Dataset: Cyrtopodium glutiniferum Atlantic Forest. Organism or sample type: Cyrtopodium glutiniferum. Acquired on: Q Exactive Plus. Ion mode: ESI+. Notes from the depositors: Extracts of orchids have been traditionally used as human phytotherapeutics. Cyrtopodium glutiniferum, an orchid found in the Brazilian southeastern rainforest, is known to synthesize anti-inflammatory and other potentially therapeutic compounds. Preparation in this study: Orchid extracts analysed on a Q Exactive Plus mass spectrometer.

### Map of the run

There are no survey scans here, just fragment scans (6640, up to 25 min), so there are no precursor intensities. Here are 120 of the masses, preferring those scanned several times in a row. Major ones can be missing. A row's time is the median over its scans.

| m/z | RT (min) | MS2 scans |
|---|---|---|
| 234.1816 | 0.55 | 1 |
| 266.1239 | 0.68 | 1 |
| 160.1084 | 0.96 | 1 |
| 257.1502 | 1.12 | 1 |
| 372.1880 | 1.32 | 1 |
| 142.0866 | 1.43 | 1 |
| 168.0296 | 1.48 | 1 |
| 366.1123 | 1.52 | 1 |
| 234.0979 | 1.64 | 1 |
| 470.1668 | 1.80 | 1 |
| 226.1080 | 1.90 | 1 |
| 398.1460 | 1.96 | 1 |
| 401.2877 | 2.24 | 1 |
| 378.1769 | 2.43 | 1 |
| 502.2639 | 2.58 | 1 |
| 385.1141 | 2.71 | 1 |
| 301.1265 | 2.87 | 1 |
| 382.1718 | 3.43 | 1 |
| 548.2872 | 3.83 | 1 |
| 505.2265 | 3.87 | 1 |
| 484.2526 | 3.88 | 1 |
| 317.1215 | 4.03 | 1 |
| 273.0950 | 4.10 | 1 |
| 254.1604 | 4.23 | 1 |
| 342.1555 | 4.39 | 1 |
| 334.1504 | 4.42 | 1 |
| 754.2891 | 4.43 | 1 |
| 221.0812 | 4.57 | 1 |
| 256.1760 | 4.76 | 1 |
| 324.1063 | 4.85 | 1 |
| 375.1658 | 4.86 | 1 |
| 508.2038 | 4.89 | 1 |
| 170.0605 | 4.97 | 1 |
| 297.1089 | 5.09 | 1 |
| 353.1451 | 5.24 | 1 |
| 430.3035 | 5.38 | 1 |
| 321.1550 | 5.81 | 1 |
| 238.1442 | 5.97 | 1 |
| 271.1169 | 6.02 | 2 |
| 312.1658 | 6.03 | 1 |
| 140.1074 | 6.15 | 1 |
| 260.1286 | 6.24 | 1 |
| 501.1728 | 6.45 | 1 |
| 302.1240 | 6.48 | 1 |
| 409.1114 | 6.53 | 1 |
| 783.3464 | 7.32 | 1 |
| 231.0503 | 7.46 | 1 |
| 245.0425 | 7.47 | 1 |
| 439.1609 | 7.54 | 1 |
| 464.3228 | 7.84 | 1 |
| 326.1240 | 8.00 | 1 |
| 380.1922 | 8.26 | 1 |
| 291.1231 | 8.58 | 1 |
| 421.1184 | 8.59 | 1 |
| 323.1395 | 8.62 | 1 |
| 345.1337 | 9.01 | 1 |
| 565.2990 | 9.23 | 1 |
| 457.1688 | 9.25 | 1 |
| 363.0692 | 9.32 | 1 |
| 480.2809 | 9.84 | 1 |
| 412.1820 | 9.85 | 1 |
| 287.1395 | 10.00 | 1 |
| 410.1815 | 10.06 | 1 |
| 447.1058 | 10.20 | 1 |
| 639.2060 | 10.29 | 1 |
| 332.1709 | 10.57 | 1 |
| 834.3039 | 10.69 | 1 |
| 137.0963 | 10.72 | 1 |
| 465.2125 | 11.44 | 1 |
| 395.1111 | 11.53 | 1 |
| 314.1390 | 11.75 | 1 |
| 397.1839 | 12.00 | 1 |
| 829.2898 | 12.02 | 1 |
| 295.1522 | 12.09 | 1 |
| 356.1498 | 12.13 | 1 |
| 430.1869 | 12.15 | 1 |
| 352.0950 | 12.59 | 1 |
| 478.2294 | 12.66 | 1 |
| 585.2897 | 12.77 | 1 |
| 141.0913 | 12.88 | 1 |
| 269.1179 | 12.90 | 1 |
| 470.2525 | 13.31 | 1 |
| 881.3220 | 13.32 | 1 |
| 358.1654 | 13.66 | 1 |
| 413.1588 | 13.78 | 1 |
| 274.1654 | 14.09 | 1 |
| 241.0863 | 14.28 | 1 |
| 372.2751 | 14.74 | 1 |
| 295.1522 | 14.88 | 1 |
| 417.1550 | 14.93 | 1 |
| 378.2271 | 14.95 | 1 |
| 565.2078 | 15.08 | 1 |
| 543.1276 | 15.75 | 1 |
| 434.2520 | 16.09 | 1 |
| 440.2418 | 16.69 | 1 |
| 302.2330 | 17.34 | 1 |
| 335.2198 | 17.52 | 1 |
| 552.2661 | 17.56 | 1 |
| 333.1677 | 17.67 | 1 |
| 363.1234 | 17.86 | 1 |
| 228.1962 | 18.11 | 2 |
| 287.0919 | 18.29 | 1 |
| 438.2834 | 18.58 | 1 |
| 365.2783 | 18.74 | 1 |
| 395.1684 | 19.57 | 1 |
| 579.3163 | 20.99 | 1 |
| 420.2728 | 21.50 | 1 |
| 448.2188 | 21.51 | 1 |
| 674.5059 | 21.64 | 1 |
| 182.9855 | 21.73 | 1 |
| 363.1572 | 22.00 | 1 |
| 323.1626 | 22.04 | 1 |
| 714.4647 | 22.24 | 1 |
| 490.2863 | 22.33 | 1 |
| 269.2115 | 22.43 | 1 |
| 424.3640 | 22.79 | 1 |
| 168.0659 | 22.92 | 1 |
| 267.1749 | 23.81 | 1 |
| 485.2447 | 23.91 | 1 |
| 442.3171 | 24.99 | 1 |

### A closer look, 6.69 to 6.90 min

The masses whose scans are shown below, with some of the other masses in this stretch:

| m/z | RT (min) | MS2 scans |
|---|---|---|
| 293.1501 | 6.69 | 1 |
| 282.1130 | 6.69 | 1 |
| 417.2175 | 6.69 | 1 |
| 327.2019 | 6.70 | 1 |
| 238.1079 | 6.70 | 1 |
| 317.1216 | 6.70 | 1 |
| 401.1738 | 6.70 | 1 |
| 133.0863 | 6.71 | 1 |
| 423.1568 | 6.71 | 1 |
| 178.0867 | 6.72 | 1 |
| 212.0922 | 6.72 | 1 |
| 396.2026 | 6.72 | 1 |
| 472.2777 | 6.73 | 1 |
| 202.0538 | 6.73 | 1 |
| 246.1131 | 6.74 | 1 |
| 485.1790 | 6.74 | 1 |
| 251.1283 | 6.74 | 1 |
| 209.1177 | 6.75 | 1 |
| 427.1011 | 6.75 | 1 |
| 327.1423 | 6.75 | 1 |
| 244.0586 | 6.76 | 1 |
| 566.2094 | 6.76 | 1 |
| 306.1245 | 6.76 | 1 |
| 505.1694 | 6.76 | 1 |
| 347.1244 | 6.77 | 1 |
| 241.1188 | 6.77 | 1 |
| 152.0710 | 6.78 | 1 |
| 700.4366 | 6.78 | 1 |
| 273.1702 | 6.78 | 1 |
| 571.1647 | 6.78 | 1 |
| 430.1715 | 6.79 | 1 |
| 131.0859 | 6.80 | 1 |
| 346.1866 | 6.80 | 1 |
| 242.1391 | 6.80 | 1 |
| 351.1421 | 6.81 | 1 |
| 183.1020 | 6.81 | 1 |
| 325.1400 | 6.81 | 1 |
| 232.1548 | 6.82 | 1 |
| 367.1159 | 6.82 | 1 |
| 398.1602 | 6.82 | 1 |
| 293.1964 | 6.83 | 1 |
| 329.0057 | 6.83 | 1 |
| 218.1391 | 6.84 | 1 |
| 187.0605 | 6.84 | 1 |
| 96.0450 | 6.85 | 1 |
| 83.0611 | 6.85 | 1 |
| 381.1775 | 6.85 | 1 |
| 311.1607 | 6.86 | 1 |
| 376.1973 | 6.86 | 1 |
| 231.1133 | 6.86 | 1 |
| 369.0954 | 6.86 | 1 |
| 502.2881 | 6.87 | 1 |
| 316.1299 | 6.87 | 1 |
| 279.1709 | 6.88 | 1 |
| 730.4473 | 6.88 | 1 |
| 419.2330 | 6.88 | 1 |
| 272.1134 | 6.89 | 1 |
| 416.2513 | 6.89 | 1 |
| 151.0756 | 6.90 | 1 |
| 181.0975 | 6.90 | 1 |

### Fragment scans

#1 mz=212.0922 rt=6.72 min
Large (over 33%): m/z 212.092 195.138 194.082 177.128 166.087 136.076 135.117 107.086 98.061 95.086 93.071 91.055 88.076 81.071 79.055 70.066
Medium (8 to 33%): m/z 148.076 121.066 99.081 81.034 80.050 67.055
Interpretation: The ion is C10H14NO4+. (p = 1.00).
Peak formulas, by exact mass: 67.055 = C5H7+ loss of C5H7NO4; 70.066 = C4H8N+ loss of C6H6O4; 79.055 = C6H7+ loss of C4H7NO4; 80.050 = C5H6N+ loss of C5H8O4; 81.034 = C5H5O+ loss of C5H9NO3; 81.071 = C6H9+ loss of C4H5NO4; 88.076 = C4H10NO+ loss of C6H4O3; 91.055 = C7H7+ loss of C3H7NO4; 93.071 = C7H9+ loss of C3H5NO4; 95.086 = C7H11+ loss of C3H3NO4; 98.061 = C5H8NO+ loss of C5H6O3; 99.081 = C6H11O+ loss of C4H3NO3; 107.086 = C8H11+ loss of C2H3NO4; 121.066 = C8H9O+ loss of C2H5NO3; 136.076 = C8H10NO+ loss of C2H4O3; 148.076 = C9H10NO+ loss of CH2O2 + H2O; 166.087 = C9H12NO2+ loss of CH2O2; 194.082 = C10H12NO3+ loss of H2O; 212.092 = C10H14NO4+ (precursor)

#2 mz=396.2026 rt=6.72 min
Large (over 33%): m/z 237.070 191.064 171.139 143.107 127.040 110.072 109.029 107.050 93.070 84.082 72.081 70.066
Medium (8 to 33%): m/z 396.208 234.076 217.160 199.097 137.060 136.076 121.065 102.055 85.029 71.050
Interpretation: Best ion formula, uncertain: C20H30NO7+. (p = 0.72).
Peak formulas, by exact mass: 70.066 = C4H8N+; 71.050 = C4H7O+; 72.081 = C4H10N+; 84.082 = C5H10N+; 85.029 = C4H5O2+; 93.070 = C7H9+; 102.055 = C4H8NO2+; 107.050 = C7H7O+; 109.029 = C6H5O2+; 121.065 = C8H9O+; 127.040 = C6H7O3+; 136.076 = C8H10NO+; 137.060 = C8H9O2+; 143.107 = C8H15O2+; 171.139 = C10H19O2+; 199.097 = C10H15O4+ loss of C10H15NO3; 217.160 = C15H21O+ loss of C5H9NO6; 234.076 = C12H12NO4+ loss of C8H18O3; 396.208 = C20H30NO7+ (precursor)

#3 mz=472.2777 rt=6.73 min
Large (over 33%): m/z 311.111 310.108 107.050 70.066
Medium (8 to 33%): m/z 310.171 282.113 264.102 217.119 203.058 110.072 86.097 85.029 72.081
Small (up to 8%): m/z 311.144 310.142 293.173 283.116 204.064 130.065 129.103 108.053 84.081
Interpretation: Low-mass fragments fit 110.072 C5H8N3+, 107.050 C7H7O+, 86.097 C5H12N+, 85.029 C4H5O2+, 72.081 C4H10N+. Often a marker: 110.072 (histidine immonium), 86.097 (leucine or isoleucine immonium); isomers are possible.

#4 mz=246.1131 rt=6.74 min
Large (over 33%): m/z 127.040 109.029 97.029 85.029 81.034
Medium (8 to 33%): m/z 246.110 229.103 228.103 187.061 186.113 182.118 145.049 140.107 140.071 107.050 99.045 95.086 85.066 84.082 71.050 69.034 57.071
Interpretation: The ion is C14H16NO3+. (p = 0.99).
Peak formulas, by exact mass: 57.071 = C4H9+ loss of C10H7NO3; 69.034 = C4H5O+ loss of C10H11NO2; 71.050 = C4H7O+ loss of C10H9NO2; 81.034 = C5H5O+ loss of C9H11NO2; 84.082 = C5H10N+ loss of C9H6O3; 85.029 = C4H5O2+ loss of C10H11NO; 85.066 = C5H9O+ loss of C9H7NO2; 95.086 = C7H11+ loss of C7H5NO3; 97.029 = C5H5O2+ loss of C9H11NO; 99.045 = C5H7O2+ loss of C9H9NO; 107.050 = C7H7O+ loss of C7H9NO2; 109.029 = C6H5O2+ loss of C8H11NO; 127.040 = C6H7O3+ loss of C8H9N; 140.071 = C7H10NO2+ loss of C7H6O; 228.103 = C14H14NO2+ loss of H2O

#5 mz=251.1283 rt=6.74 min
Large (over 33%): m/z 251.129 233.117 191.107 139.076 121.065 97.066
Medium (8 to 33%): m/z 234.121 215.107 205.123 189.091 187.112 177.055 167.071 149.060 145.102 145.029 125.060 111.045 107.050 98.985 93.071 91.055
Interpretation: The ion is C14H19O4+. (p = 0.99).
Peak formulas, by exact mass: 91.055 = C7H7+ loss of C7H12O4; 93.071 = C7H9+ loss of C7H10O4; 97.066 = C6H9O+ loss of C8H10O3; 107.050 = C7H7O+ loss of C7H12O3; 111.045 = C6H7O2+ loss of C8H12O2; 121.065 = C8H9O+ loss of C6H10O3; 125.060 = C7H9O2+ loss of C7H10O2; 139.076 = C8H11O2+ loss of C6H8O2; 145.102 = C11H13+ loss of C3H6O4; 149.060 = C9H9O2+ loss of C5H10O2; 167.071 = C9H11O3+ loss of C5H8O; 177.055 = C10H9O3+ loss of C4H10O; 187.112 = C13H15O+ loss of CH2O2 + H2O; 189.091 = C12H13O2+ loss of C2H6O2; 191.107 = C12H15O2+ loss of C2H4O2; 205.123 = C13H17O2+ loss of CH2O2; 215.107 = C14H15O2+ loss of 2 H2O; 251.129 = C14H19O4+ (precursor)

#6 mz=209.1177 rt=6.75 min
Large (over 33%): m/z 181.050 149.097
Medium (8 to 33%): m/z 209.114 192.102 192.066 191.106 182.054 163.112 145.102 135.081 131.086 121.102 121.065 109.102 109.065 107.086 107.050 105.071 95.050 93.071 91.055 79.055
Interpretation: The ion is C12H17O3+. (p = 1.00).
Peak formulas, by exact mass: 79.055 = C6H7+ loss of C6H10O3; 91.055 = C7H7+ loss of C5H10O3; 93.071 = C7H9+ loss of C5H8O3; 95.050 = C6H7O+ loss of C6H10O2; 105.071 = C8H9+ loss of C4H8O3; 107.050 = C7H7O+ loss of C5H10O2; 107.086 = C8H11+ loss of C4H6O3; 109.065 = C7H9O+ loss of C5H8O2; 109.102 = C8H13+ loss of C4H4O3; 121.065 = C8H9O+ loss of C4H8O2; 121.102 = C9H13+ loss of C3H4O3; 131.086 = C10H11+ loss of C2H6O3; 135.081 = C9H11O+ loss of C3H6O2; 145.102 = C11H13+ loss of CH2O2 + H2O; 149.097 = C10H13O+ loss of C2H4O2; 163.112 = C11H15O+ loss of CH2O2

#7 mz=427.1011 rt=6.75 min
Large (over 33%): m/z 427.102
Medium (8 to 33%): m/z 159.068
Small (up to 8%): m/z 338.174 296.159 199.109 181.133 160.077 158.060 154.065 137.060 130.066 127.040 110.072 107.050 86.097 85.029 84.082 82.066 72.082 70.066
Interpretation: Low-mass fragments fit 158.060 C10H8NO+, 110.072 C5H8N3+, 107.050 C7H7O+, 86.097 C5H12N+, 82.066 C5H8N+, 70.066 C4H8N+.

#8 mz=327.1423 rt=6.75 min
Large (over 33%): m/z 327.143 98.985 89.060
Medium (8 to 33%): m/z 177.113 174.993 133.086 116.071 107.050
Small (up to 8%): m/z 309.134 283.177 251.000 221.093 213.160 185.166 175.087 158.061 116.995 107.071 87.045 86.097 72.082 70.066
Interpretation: Low-mass fragments fit 133.086 C6H13O3+, 116.071 C5H10NO2+, 107.071 C4H11O3+, 107.050 C7H7O+, 89.060 C4H9O2+, 86.097 C5H12N+. Often a marker: 133.086 (polyethylene glycol unit), 89.060 (polyethylene glycol unit); isomers are possible.

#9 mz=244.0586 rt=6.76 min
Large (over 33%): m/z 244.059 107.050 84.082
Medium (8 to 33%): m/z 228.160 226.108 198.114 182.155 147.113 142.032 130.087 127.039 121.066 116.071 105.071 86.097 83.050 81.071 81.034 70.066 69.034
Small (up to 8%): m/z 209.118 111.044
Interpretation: The ion is C11H11NNaO4+. Another ion of the same compound would help confirm this.

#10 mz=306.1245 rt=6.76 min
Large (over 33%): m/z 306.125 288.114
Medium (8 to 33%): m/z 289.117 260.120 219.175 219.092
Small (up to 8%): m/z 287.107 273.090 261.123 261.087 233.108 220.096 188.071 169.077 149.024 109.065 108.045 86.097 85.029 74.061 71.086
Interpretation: C18H16N3O2+; most likely C18H15N3O2 as [M+H]+. No structure assigned. (p = 0.81).
Peak formulas, by exact mass: 188.071 = C11H10NO2+ loss of C7H6N2; 219.092 = C15H11N2+ loss of C3H5NO2; 260.120 = C17H14N3+ loss of CH2O2; 288.114 = C18H14N3O+ loss of H2O; 306.125 = C18H16N3O2+ (precursor)

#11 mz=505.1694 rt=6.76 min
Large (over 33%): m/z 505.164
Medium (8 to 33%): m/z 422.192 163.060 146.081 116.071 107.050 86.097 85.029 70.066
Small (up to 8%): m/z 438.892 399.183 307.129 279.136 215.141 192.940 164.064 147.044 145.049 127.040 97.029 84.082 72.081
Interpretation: Low-mass fragments fit 127.040 C6H7O3+, 116.071 C5H10NO2+, 107.050 C7H7O+, 97.029 C5H5O2+, 85.029 C4H5O2+, 72.081 C4H10N+.

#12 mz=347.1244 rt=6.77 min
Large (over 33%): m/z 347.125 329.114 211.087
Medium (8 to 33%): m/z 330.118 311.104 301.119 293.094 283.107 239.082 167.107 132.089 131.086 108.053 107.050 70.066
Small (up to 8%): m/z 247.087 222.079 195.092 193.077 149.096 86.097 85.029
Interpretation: C17H19N2O6+; most likely C17H18N2O6 as [M+H]+. No structure assigned. (p = 0.98).
Peak formulas, by exact mass: 70.066 = C4H8N+; 85.029 = C4H5O2+; 86.097 = C5H12N+; 107.050 = C7H7O+; 131.086 = C10H11+; 149.096 = C10H13O+ loss of C7H6N2O5; 167.107 = C10H15O2+ loss of C7H4N2O4; 193.077 = C13H9N2+ loss of C4H10O6; 195.092 = C13H11N2+ loss of C4H8O6; 211.087 = C13H11N2O+ loss of C4H8O5; 222.079 = C14H10N2O+•; 239.082 = C14H11N2O2+ loss of C3H8O4; 247.087 = C16H11N2O+; 283.107 = C13H17NO6+•; 293.094 = C17H13N2O3+ loss of 3 H2O; 311.104 = C17H15N2O4+ loss of 2 H2O; 347.125 = C17H19N2O6+ (precursor)

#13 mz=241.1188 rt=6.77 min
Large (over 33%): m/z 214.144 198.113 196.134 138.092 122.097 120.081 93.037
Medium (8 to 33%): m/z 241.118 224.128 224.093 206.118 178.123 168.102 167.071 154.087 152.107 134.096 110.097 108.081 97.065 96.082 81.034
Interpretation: Best ion formula, uncertain: C11H17N2O4+. (p = 0.79).
Peak formulas, by exact mass: 81.034 = C5H5O+ loss of C6H12N2O3; 96.082 = C6H10N+ loss of C5H7NO4; 97.065 = C6H9O+ loss of C5H8N2O3; 108.081 = C7H10N+ loss of C4H7NO4; 110.097 = C7H12N+ loss of C4H5NO4; 120.081 = C8H10N+ loss of C3H7NO4; 122.097 = C8H12N+ loss of C3H5NO4; 134.096 = C9H12N+ loss of C2H5NO4; 138.092 = C8H12NO+ loss of C3H5NO3; 152.107 = C9H14NO+ loss of C2H3NO3; 154.087 = C8H12NO2+ loss of C3H5NO2; 167.071 = C9H11O3+ loss of C2H6N2O; 168.102 = C9H14NO2+ loss of C2H3NO2; 198.113 = C10H16NO3+ loss of HNCO; 224.093 = C11H14NO4+ loss of NH3; 241.118 = C11H17N2O4+ (precursor)

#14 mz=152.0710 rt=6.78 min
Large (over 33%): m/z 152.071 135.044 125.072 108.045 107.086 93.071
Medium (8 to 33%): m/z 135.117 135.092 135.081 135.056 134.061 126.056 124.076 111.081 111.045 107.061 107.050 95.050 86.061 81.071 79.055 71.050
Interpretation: The ion is C8H10NO2+. (p = 0.99).
Peak formulas, by exact mass: 71.050 = C4H7O+ loss of C4H3NO; 79.055 = C6H7+ loss of C2H3NO2; 81.071 = C6H9+ loss of C2HNO2; 86.061 = C4H8NO+ loss of C4H2O; 93.071 = C7H9+ loss of CHNO2; 95.050 = C6H7O+ loss of C2H3NO; 107.050 = C7H7O+ loss of CH3NO; 108.045 = C6H6NO+ loss of C2H4O; 111.045 = C6H7O2+ loss of C2H3N; 124.076 = C7H10NO+ loss of CO; 126.056 = C6H8NO2+ loss of C2H2; 134.061 = C8H8NO+ loss of H2O; 135.044 = C8H7O2+ loss of NH3; 152.071 = C8H10NO2+ (precursor)

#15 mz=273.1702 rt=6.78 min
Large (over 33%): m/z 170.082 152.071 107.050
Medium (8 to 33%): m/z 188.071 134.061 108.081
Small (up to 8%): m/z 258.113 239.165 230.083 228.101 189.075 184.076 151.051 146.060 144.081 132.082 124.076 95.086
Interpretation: The ion is C14H25O5+. A better scan would help confirm this. Some main peaks are unassigned, so the spectrum may be mixed.

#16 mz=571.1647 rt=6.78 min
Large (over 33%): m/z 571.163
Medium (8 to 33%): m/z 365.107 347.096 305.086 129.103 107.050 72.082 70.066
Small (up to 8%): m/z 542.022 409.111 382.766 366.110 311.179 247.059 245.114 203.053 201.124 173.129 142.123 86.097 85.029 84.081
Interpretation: Losses from the precursor: C12H20O10 to 247.059. Low-mass fragments fit 173.129 C8H17N2O2+, 129.103 C6H13N2O+, 107.050 C7H7O+, 86.097 C5H12N+, 85.029 C4H5O2+, 84.081 C5H10N+, 70.066 C4H8N+. Often a marker: 86.097 (leucine or isoleucine immonium), 84.081 (lysine or pipecolate immonium), 70.066 (proline immonium); isomers are possible.

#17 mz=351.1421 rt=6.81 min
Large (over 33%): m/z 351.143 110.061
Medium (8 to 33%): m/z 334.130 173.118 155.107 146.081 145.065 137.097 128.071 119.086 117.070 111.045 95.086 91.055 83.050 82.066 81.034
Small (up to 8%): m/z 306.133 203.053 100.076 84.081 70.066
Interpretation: C16H24NaO7+; most likely C16H24O7 as [M+Na]+. No structure assigned. (p = 0.74).
Chance of each structure for C16H24O7 [M+Na]+: 0.14 Rhododendrin, CC(CCc1ccc(O)cc1)OC1OC(CO)C(O)C(O)C1O; 0.86 not listed
Peak formulas, by exact mass: 81.034 = C5H5O+; 83.050 = C5H7O+; 91.055 = C7H7+; 95.086 = C7H11+; 111.045 = C6H7O2+; 117.070 = C9H9+; 119.086 = C9H11+; 137.097 = C9H13O+; 145.065 = C10H9O+; 155.107 = C9H15O2+ loss of C7H9NaO5; 173.118 = C9H17O3+ loss of C7H7NaO4; 203.053 = C6H12NaO6+ loss of C10H12O; 351.143 = C16H24NaO7+ (precursor)

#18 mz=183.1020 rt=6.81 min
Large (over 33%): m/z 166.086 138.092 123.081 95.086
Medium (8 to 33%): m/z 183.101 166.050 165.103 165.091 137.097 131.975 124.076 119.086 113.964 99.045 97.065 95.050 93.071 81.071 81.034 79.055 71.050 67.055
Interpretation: C10H15O3+; most likely C10H14O3 as [M+H]+. No structure assigned. (p = 0.85).
Peak formulas, by exact mass: 67.055 = C5H7+ loss of C5H8O3; 71.050 = C4H7O+ loss of C6H8O2; 79.055 = C6H7+ loss of C4H8O3; 81.034 = C5H5O+ loss of C5H10O2; 81.071 = C6H9+ loss of C4H6O3; 93.071 = C7H9+ loss of C3H6O3; 95.050 = C6H7O+ loss of C4H8O2; 95.086 = C7H11+ loss of C3H4O3; 97.065 = C6H9O+ loss of C4H6O2; 99.045 = C5H7O2+ loss of C5H8O; 119.086 = C9H11+ loss of CH2O2 + H2O; 123.081 = C8H11O+ loss of C2H4O2; 137.097 = C9H13O+ loss of CH2O2; 165.091 = C10H13O2+ loss of H2O; 183.101 = C10H15O3+ (precursor)

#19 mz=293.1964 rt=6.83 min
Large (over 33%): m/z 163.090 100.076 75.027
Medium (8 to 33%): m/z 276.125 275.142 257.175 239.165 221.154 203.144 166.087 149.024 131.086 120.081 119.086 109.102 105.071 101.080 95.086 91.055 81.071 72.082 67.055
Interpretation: Losses from the precursor: 3 H2O to 239.165. Low-mass fragments fit 120.081 C8H10N+, 100.076 C5H10NO+, 91.055 C7H7+, 81.071 C6H9+, 67.055 C5H7+. Often a marker: 120.081 (phenylalanine immonium); isomers are possible.

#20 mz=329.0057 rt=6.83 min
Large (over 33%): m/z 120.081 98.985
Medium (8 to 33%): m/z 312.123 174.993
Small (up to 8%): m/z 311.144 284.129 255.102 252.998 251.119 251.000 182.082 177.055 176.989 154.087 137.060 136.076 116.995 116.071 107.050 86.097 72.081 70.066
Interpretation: Low-mass fragments fit 120.081 C8H10N+, 116.071 C5H10NO2+, 107.050 C7H7O+, 86.097 C5H12N+. Often a marker: 120.081 (phenylalanine immonium); isomers are possible.

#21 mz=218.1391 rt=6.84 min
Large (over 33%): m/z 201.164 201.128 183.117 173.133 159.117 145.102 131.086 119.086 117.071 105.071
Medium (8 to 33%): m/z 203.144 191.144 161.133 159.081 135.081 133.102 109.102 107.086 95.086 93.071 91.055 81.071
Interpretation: Best ion formula, uncertain: C10H20NO4+. The call may need more than this one scan.

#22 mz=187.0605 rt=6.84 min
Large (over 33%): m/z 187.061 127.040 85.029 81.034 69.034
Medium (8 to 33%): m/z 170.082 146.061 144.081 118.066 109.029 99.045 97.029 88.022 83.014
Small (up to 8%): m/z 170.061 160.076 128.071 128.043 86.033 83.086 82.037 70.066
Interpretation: The ion is C8H11O5+. (p = 1.00).
Chance of each structure: 0.15 CC(=O)OC1C2OCC(O2)C(O)C1O as [M+H-H2O]+; 0.12 CC(=O)OC1C(O)C2COC(O2)C1O as [M+H-H2O]+; 0.03 CC(=O)OC1C2OCC(O2)C2OC21 as [M+H]+; 0.70 not listed
Peak formulas, by exact mass: 69.034 = C4H5O+ loss of C4H6O4; 81.034 = C5H5O+ loss of C3H6O4; 83.014 = C4H3O2+ loss of C4H8O3; 85.029 = C4H5O2+ loss of C4H6O3; 97.029 = C5H5O2+ loss of C3H6O3; 99.045 = C5H7O2+ loss of C3H4O3; 109.029 = C6H5O2+ loss of C2H6O3; 127.040 = C6H7O3+ loss of C2H4O2; 187.061 = C8H11O5+ (precursor)

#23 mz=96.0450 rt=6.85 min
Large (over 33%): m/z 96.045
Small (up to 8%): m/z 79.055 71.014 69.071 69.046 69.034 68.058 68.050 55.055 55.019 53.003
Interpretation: Losses from the precursor: HCN to 69.034, CO to 68.050. Low-mass fragments fit 68.050 C4H6N+.

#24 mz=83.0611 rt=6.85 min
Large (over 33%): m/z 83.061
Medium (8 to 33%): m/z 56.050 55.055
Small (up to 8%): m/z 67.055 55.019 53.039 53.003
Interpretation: Best ion formula, uncertain: C4H7N2+.

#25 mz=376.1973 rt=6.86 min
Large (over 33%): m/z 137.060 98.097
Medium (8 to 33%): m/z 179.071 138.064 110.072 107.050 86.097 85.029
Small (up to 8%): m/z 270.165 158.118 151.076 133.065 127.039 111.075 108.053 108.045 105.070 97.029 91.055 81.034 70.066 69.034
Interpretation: Best ion formula, uncertain: C17H30NO8+. Another ion of the same compound would help confirm this. (p = 0.77).
Peak formulas, by exact mass: 70.066 = C4H8N+; 85.029 = C4H5O2+; 86.097 = C5H12N+; 98.097 = C6H12N+; 107.050 = C7H7O+; 127.039 = C6H7O3+; 137.060 = C8H9O2+; 151.076 = C9H11O2+; 158.118 = C8H16NO2+; 179.071 = C10H11O3+

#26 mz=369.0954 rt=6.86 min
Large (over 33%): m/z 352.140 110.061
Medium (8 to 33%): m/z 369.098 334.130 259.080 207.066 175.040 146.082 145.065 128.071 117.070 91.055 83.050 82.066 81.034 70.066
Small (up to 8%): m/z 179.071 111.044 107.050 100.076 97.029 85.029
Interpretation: Likely metal adduct ion. (p = 0.55)

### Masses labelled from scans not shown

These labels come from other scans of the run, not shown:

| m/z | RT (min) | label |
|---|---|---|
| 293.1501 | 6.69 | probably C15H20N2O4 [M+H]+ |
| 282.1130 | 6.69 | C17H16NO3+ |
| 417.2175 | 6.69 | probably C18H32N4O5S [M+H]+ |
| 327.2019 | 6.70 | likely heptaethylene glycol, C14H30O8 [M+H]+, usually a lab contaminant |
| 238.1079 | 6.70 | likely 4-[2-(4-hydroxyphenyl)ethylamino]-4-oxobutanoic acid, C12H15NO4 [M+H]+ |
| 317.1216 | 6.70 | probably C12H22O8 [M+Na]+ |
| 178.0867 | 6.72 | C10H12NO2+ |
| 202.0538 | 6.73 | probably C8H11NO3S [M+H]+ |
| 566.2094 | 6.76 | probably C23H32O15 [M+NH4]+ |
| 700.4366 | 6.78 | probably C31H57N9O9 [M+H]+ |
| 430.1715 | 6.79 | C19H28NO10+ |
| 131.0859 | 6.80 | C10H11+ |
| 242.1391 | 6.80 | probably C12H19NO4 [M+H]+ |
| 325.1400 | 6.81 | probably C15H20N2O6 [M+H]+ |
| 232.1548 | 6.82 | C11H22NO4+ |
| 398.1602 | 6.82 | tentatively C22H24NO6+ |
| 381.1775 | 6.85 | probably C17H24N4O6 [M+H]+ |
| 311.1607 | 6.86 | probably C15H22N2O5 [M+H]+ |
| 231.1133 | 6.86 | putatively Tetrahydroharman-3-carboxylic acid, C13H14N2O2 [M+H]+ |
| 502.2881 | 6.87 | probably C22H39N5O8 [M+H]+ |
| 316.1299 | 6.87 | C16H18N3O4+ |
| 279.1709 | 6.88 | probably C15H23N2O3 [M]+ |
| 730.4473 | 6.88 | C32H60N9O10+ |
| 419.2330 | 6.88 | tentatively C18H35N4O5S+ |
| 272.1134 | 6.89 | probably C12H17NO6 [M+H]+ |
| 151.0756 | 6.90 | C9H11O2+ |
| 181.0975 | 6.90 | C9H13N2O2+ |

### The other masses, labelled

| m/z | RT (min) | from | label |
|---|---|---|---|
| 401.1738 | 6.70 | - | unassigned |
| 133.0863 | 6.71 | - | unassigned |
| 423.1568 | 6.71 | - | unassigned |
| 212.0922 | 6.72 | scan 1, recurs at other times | C10H14NO4+ (perhaps background, or a peak's tail) |
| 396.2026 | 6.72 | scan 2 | tentatively C20H30NO7+ |
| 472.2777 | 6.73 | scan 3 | unassigned |
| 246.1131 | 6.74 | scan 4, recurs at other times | C14H16NO3+ (perhaps background, or a peak's tail) |
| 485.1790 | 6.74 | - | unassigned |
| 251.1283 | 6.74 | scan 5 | C14H19O4+ |
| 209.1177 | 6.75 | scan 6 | C12H17O3+ |
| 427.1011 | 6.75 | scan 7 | unassigned |
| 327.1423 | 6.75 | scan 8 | unassigned |
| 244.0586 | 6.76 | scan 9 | probably C11H11NNaO4+ |
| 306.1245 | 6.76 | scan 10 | probably C18H15N3O2 [M+H]+ |
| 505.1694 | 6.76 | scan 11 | unassigned |
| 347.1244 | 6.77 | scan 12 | probably C17H18N2O6 [M+H]+ |
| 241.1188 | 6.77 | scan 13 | tentatively C11H17N2O4+ |
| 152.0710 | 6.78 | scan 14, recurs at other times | C8H10NO2+ (perhaps background, or a peak's tail) |
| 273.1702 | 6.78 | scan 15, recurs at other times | probably C14H25O5+ (the spectrum may be mixed) (perhaps background, or a peak's tail) |
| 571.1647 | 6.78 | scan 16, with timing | probably [M+Na]+ of the molecule that gives 566.2094 (C23H32O15) |
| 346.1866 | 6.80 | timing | probably [M+NH4]+ of the molecule that gives 351.1421 (C16H24O7) |
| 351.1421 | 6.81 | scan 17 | probably C16H24O7 [M+Na]+ |
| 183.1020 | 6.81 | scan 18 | probably C10H14O3 [M+H]+ |
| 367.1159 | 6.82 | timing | probably [M+K]+ of the molecule that gives 351.1421 (C16H24O7) |
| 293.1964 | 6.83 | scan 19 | unassigned |
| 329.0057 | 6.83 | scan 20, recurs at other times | unassigned (perhaps background, or a peak's tail) |
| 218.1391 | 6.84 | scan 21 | tentatively C10H20NO4+ |
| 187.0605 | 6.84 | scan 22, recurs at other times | C8H11O5+ (perhaps background, or a peak's tail) |
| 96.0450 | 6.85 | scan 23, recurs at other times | unassigned (perhaps background, or a peak's tail) |
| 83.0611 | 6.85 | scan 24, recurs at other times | tentatively C4H7N2+ (perhaps background, or a peak's tail) |
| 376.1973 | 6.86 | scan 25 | tentatively C17H30NO8+ |
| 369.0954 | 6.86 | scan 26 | probably a metal adduct ion |
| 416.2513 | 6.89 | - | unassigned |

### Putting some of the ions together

- At 6.76 min, 2 masses probably come from one molecule, C23H32O15: 566.2094 [M+NH4]+ and 571.1647 [M+Na]+.
- At 6.81 min, 3 masses probably come from one molecule, C16H24O7: 351.1421 [M+Na]+, 346.1866 [M+NH4]+ and 367.1159 [M+K]+.